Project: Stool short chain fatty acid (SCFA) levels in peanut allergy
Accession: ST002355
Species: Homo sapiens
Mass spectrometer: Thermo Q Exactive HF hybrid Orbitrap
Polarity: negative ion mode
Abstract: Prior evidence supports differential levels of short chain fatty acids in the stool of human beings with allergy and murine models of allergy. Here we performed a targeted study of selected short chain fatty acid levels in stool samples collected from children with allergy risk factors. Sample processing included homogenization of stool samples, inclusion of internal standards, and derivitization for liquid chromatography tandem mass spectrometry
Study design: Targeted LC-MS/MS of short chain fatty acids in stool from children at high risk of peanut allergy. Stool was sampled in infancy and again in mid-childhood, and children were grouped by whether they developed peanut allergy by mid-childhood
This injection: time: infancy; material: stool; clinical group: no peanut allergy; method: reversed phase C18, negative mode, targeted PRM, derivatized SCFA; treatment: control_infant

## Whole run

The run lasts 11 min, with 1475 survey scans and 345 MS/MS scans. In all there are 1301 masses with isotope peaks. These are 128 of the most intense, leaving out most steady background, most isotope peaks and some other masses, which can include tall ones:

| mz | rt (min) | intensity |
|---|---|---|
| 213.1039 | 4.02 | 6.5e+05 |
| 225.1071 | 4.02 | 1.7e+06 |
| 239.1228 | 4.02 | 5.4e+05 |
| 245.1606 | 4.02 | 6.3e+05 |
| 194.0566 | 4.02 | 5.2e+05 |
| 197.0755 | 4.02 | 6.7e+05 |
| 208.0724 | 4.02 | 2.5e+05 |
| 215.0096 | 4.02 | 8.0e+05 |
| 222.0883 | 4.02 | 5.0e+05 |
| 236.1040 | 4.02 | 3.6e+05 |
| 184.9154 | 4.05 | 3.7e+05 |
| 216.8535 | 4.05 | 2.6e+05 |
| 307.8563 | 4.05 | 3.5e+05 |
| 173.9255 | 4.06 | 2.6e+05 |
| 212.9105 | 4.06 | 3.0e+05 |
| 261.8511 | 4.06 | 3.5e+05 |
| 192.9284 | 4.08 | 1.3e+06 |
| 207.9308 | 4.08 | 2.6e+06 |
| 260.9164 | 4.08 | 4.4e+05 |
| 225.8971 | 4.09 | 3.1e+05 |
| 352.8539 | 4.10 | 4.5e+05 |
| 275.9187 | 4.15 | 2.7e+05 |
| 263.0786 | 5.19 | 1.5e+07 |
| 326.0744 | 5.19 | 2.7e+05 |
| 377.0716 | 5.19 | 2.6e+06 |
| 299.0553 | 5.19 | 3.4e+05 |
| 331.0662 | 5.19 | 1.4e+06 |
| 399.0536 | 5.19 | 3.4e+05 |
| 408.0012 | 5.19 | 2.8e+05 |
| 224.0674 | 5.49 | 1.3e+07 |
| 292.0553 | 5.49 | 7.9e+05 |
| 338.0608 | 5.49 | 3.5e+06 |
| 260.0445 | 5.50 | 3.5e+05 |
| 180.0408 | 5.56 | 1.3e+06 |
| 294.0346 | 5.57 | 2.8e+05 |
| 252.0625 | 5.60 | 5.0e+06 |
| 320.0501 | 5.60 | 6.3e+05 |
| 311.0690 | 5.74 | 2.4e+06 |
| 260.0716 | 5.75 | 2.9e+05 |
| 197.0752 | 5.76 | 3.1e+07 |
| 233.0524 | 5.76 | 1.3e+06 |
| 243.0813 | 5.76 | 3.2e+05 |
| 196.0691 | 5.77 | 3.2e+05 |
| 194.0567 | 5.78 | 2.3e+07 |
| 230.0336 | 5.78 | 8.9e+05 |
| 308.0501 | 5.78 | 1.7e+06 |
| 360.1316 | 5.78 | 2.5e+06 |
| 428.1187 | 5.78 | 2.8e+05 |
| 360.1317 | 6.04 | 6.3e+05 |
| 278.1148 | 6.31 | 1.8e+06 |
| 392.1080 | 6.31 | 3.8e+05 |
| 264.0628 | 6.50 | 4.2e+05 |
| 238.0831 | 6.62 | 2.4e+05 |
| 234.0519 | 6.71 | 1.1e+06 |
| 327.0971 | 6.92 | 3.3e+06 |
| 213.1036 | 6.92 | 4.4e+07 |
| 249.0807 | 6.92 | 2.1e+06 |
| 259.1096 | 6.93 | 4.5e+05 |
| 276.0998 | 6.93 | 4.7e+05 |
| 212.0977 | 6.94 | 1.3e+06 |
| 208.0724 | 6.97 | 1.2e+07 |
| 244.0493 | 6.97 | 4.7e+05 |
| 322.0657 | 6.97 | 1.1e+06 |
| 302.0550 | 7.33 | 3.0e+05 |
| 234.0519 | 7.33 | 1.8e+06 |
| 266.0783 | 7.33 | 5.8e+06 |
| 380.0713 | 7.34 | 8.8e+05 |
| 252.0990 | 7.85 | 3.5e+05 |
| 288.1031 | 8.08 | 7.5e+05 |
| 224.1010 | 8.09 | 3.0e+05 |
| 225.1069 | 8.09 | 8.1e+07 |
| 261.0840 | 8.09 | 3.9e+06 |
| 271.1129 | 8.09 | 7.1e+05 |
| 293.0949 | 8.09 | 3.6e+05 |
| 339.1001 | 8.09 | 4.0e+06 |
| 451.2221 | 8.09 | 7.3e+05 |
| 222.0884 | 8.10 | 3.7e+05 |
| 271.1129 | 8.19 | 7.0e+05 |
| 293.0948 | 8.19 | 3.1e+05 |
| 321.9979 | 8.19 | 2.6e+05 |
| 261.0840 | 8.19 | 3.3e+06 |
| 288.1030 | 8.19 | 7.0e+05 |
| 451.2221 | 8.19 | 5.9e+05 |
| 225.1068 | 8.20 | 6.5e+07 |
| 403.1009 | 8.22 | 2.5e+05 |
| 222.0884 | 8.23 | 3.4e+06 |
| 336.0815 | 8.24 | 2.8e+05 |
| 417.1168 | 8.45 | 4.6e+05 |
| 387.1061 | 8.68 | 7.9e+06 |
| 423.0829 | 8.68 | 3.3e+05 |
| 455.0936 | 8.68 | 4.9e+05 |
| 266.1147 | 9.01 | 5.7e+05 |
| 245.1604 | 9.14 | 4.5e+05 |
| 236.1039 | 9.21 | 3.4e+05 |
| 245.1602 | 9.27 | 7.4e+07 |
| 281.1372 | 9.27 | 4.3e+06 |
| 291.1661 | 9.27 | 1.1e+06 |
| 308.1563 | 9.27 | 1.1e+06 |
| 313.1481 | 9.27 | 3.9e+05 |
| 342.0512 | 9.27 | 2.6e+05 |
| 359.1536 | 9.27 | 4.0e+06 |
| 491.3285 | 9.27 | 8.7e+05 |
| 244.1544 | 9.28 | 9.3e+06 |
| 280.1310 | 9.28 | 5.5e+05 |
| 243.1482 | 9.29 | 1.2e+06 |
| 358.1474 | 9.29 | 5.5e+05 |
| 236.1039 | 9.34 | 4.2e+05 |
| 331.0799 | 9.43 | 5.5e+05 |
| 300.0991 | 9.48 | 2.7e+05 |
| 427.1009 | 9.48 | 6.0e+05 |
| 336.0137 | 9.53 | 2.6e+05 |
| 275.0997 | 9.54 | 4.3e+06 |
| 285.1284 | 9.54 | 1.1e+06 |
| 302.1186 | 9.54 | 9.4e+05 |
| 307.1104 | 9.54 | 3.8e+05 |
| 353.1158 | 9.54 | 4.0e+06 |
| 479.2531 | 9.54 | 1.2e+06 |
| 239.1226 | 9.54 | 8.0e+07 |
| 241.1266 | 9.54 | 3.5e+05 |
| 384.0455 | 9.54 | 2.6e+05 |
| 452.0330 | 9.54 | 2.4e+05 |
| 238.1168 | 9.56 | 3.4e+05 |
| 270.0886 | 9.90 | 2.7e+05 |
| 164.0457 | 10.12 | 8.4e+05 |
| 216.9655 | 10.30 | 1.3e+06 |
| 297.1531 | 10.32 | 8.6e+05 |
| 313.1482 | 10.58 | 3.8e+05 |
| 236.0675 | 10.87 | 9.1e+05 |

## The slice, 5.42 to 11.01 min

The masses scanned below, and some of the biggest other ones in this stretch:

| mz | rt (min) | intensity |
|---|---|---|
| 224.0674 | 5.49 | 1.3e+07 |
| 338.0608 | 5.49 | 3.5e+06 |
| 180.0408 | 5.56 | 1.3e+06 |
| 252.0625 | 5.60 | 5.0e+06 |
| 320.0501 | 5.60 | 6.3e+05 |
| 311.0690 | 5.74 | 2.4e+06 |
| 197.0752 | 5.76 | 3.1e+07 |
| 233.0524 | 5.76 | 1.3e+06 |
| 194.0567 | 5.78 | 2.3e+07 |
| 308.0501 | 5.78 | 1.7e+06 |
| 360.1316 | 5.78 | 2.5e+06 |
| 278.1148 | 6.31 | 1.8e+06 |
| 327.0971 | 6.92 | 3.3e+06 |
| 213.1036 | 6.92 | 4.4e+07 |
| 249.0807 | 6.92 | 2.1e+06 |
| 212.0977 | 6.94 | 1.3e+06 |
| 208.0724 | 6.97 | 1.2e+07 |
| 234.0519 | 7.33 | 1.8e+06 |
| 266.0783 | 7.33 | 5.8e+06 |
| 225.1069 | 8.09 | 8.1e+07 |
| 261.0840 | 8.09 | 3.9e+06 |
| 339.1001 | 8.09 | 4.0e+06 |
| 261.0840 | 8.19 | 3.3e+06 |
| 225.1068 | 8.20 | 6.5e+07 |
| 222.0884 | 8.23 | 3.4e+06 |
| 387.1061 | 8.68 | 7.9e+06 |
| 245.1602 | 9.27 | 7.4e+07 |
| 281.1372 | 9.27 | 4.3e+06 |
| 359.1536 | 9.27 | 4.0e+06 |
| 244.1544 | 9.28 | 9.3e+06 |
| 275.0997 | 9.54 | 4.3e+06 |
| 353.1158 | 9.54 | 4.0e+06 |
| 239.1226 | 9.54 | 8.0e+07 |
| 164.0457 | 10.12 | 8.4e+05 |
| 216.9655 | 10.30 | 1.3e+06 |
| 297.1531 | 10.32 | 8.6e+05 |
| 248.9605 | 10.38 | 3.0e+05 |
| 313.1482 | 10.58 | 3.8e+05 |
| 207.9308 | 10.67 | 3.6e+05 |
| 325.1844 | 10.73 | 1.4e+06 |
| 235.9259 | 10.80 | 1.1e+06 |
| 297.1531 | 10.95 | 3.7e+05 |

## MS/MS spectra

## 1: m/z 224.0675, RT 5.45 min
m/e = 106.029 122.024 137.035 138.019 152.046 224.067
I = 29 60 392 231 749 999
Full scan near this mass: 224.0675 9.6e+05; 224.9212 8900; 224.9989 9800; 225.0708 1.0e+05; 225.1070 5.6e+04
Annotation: Composition C9H10N3O4-; not identified further. Class: Benzene and substituted derivatives.
Annotated peaks:
  122.024 C6H4NO2-
  138.019 C6H4NO3-
  152.046 C6H6N3O2-
  224.067 precursor

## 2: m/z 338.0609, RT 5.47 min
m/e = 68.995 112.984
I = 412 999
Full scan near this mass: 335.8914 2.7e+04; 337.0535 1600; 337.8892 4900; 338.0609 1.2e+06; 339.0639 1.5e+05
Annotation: Elutes with scan 1, and together they fit one molecule, C9H11N3O4, as [M-H]- there and [M+CF3COO]- here. So this ion is probably C11H11F3N3O6-.
Annotated peaks:
  68.995 CF3-
  112.984 C2F3O2-

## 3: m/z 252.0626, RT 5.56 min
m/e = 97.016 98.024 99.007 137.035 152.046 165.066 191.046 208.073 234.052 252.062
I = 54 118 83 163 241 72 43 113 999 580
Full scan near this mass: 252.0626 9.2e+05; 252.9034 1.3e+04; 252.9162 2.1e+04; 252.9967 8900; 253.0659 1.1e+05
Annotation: Composition C10H10N3O5-; not identified further. Class: Benzene and substituted derivatives.
Annotated peaks:
  98.024 C4H4NO2-
  152.046 C6H6N3O2-
  165.066 C8H9N2O2-
  191.046 C9H7N2O3-
  208.073 C9H10N3O3-
  234.052 C10H8N3O4-
  252.062 precursor

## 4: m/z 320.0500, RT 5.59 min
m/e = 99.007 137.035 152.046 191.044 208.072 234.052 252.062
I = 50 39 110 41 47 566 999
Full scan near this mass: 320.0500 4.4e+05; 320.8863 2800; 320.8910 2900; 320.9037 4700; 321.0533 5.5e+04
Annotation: Ion C11H11N3NaO7-, likely [M-H+HCOONa]- of C10H11N3O5; structure open. Class: Benzene and substituted derivatives. This ion alone may not settle the call.
Annotated peaks:
  152.046 C6H6N3O2-
  208.072 C9H10N3O3-
  234.052 C10H8N3O4-
  252.062 C10H10N3O5-

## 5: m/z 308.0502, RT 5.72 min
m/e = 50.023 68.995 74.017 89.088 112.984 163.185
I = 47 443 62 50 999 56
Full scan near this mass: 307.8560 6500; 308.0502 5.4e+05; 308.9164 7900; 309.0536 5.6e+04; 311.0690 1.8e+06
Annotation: Ion C10H9F3N3O5-, likely [M+CF3COO]- of C8H9N3O3; structure open. This ion alone may not settle the call.
Annotated peaks:
  68.995 CF3-
  112.984 C2F3O2-

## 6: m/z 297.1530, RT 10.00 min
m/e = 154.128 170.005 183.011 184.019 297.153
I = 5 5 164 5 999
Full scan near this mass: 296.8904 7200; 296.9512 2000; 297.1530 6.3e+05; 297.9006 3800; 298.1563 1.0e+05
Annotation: Ion C16H25O3S-, likely [M-H]- of C16H26O3S; structure open. Class: Benzene and substituted derivatives.
Structure candidates for C16H26O3S [M-H]-, most likely first:
  4-decan-3-ylbenzenesulfonic acid, CCCCCCCC(CC)c1ccc(S(=O)(=O)O)cc1 0.19
  4-decan-2-ylbenzenesulfonic acid, CCCCCCCCC(C)c1ccc(S(=O)(=O)O)cc1 0.07
  4-decylbenzenesulfonic acid, CCCCCCCCCCc1ccc(S(=O)(=O)O)cc1 0.05
  4-decan-5-ylbenzenesulfonic acid, CCCCCC(CCCC)c1ccc(S(=O)(=O)O)cc1 0.04
  C10-LAS, CCCCCCC(CCC)c1ccc(S(=O)(=O)O)cc1 0.04
  something else 0.61
Annotated peaks:
  183.011 C8H7O3S-
  297.153 precursor

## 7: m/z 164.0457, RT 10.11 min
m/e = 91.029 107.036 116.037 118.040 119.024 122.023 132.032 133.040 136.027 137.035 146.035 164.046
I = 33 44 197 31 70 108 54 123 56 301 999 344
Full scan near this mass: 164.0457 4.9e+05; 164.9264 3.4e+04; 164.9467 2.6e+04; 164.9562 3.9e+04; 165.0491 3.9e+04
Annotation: Ion formula probably C7H6N3O2-. Class: Benzene and substituted derivatives.
Annotated peaks:
  146.035 C7H4N3O-
  164.046 precursor

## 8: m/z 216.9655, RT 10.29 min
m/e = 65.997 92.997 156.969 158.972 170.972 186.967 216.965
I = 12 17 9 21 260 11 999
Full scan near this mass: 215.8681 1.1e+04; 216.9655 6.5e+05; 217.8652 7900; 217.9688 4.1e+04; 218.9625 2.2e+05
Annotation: Ion C6H2ClN2O5-, likely [M-H]- of C6H3ClN2O5; structure open.

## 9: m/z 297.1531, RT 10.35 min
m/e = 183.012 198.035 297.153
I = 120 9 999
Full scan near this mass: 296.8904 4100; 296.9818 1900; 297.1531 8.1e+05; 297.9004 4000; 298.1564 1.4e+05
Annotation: Ion C16H25O3S-, likely [M-H]- of C16H26O3S; structure open. Class: Benzene and substituted derivatives.
Structure candidates for C16H26O3S [M-H]-, most likely first:
  4-decan-3-ylbenzenesulfonic acid, CCCCCCCC(CC)c1ccc(S(=O)(=O)O)cc1 0.19
  4-decan-2-ylbenzenesulfonic acid, CCCCCCCCC(C)c1ccc(S(=O)(=O)O)cc1 0.07
  4-decylbenzenesulfonic acid, CCCCCCCCCCc1ccc(S(=O)(=O)O)cc1 0.05
  4-decan-5-ylbenzenesulfonic acid, CCCCCC(CCCC)c1ccc(S(=O)(=O)O)cc1 0.04
  C10-LAS, CCCCCCC(CCC)c1ccc(S(=O)(=O)O)cc1 0.04
  something else 0.61
Annotated peaks:
  183.012 C8H7O3S-
  297.153 precursor

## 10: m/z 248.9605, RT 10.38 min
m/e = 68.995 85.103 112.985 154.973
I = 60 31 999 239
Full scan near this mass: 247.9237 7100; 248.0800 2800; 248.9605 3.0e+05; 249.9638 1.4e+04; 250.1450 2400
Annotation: Reads as inorganic or metal-containing ion. A better scan would help confirm this.

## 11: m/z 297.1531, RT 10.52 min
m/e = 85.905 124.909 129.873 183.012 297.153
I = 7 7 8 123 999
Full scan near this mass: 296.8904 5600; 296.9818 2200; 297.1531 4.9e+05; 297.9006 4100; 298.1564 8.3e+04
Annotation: Ion C16H25O3S-, likely [M-H]- of C16H26O3S; structure open. Class: Benzene and substituted derivatives. A better scan would help confirm this.
Structure candidates for C16H26O3S [M-H]-, most likely first:
  4-decan-3-ylbenzenesulfonic acid, CCCCCCCC(CC)c1ccc(S(=O)(=O)O)cc1 0.17
  4-decan-2-ylbenzenesulfonic acid, CCCCCCCCC(C)c1ccc(S(=O)(=O)O)cc1 0.06
  4-decylbenzenesulfonic acid, CCCCCCCCCCc1ccc(S(=O)(=O)O)cc1 0.04
  4-decan-5-ylbenzenesulfonic acid, CCCCCC(CCCC)c1ccc(S(=O)(=O)O)cc1 0.04
  C10-LAS, CCCCCCC(CCC)c1ccc(S(=O)(=O)O)cc1 0.03
  something else 0.66
Annotated peaks:
  183.012 C8H7O3S-
  297.153 precursor

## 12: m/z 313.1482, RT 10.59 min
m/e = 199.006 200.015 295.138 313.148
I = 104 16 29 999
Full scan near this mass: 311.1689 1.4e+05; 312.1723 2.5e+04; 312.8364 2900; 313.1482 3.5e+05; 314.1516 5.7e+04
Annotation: Ion formula probably C16H25O4S-.
Annotated peaks:
  199.006 C8H7O4S-
  200.015 C8H8O4S-•
  313.148 precursor

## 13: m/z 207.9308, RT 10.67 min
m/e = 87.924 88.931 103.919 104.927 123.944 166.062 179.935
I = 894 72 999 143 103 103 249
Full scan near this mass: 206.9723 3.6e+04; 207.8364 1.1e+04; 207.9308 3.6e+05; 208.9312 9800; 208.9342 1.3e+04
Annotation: Reads as inorganic or metal-containing ion.

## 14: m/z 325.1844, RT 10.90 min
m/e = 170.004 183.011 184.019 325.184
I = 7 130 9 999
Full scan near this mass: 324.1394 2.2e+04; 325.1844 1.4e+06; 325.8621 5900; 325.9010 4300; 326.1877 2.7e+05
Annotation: Ion C18H29O3S-, likely [M-H]- of C18H30O3S; structure open. Class: Benzene and substituted derivatives.
Structure candidates for C18H30O3S [M-H]-, most likely first:
  4-dodecan-6-ylbenzenesulfonic acid, CCCCCCC(CCCCC)c1ccc(S(=O)(=O)O)cc1 0.24
  4-dodecan-3-ylbenzenesulfonic acid, CCCCCCCCCC(CC)c1ccc(S(=O)(=O)O)cc1 0.13
  4-dodecan-5-ylbenzenesulfonic acid, CCCCCCCC(CCCC)c1ccc(S(=O)(=O)O)cc1 0.11
  Dodecylbenzenesulfonic acid, CCCCCCCCCCCCc1ccc(S(=O)(=O)O)cc1 0.05
  4-dodecan-4-ylbenzenesulfonic acid, CCCCCCCCC(CCC)c1ccc(S(=O)(=O)O)cc1 0.04
  something else 0.43
Annotated peaks:
  183.011 C8H7O3S-
  325.184 precursor

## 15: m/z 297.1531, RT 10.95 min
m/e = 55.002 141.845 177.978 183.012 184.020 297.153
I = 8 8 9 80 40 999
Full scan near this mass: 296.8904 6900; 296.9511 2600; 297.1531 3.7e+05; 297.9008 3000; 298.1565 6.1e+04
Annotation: Ion C16H25O3S-, likely [M-H]- of C16H26O3S; structure open. Class: Benzene and substituted derivatives. A better scan would help confirm this.
Structure candidates for C16H26O3S [M-H]-, most likely first:
  4-decan-2-ylbenzenesulfonic acid, CCCCCCCCC(C)c1ccc(S(=O)(=O)O)cc1 0.21
  4-decan-3-ylbenzenesulfonic acid, CCCCCCCC(CC)c1ccc(S(=O)(=O)O)cc1 0.05
  C10-LAS, CCCCCCC(CCC)c1ccc(S(=O)(=O)O)cc1 0.04
  4-decan-5-ylbenzenesulfonic acid, CCCCCC(CCCC)c1ccc(S(=O)(=O)O)cc1 0.04
  something else 0.66
Annotated peaks:
  183.012 C8H7O3S-
  184.020 C8H8O3S-•
  297.153 precursor

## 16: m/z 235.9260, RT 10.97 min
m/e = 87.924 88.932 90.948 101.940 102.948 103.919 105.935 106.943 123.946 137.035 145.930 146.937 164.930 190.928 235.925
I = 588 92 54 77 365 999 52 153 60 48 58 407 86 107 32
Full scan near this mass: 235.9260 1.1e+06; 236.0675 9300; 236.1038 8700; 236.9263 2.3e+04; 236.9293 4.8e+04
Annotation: Reads as inorganic or metal-containing ion.

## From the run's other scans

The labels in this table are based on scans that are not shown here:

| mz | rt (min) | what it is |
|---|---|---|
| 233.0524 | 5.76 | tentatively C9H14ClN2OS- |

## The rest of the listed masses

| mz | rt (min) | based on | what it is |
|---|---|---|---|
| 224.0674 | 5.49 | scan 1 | C9H10N3O4- |
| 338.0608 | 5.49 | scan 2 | probably C11H11F3N3O6- |
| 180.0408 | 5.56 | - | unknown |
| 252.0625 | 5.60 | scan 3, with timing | probably [M-H]- of the molecule that gives 320.0501 (C10H11N3O5) |
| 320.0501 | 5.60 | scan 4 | probably C10H11N3O5 [M-H+HCOONa]- |
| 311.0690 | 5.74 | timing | probably [M+CF3COO]- of the molecule that gives 233.0524 (tentatively C9H14N2OS) |
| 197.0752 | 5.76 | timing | probably [M-H]- of the molecule that gives 233.0524 (tentatively C9H14N2OS) |
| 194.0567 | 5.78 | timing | probably [M-H]- of the molecule that gives 308.0501 (C8H9N3O3) |
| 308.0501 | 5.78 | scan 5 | probably C8H9N3O3 [M+CF3COO]- |
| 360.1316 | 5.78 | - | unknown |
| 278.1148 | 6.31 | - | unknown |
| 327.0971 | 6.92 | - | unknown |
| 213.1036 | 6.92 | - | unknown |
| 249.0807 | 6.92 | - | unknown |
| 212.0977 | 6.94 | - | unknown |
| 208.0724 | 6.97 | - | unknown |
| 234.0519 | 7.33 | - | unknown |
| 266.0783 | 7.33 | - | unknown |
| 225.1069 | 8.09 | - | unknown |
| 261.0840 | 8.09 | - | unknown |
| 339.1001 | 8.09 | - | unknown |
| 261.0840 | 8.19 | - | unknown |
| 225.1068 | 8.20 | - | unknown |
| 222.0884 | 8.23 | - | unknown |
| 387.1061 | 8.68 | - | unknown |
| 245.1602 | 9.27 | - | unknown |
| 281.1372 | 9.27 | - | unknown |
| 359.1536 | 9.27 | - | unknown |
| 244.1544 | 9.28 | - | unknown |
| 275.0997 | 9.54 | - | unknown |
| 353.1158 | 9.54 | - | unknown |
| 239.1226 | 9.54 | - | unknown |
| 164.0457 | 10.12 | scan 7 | tentatively C7H6N3O2- |
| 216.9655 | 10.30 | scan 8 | probably C6H3ClN2O5 [M-H]- |
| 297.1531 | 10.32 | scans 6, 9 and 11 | probably C16H26O3S [M-H]- |
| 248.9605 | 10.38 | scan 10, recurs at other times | probably an inorganic or metal-containing ion (perhaps background, or a peak's tail) |
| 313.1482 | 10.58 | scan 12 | tentatively C16H25O4S- |
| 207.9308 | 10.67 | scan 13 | probably an inorganic or metal-containing ion |
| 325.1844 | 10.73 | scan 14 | probably C18H30O3S [M-H]- |
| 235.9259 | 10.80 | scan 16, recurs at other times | probably an inorganic or metal-containing ion (perhaps background, or a peak's tail) |
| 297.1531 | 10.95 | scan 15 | probably C16H26O3S [M-H]- |

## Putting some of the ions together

- At 5.60 min, 2 masses probably come from one molecule, C10H11N3O5: 320.0501 [M-H+HCOONa]- and 252.0625 [M-H]-.
- At 5.76 min, 3 masses probably come from one molecule, C9H14N2OS: 233.0524 [M+Cl]-, 197.0752 [M-H]- and 311.0690 [M+CF3COO]-.
- At 5.78 min, 2 masses probably come from one molecule, C8H9N3O3: 308.0501 [M+CF3COO]- and 194.0567 [M-H]-.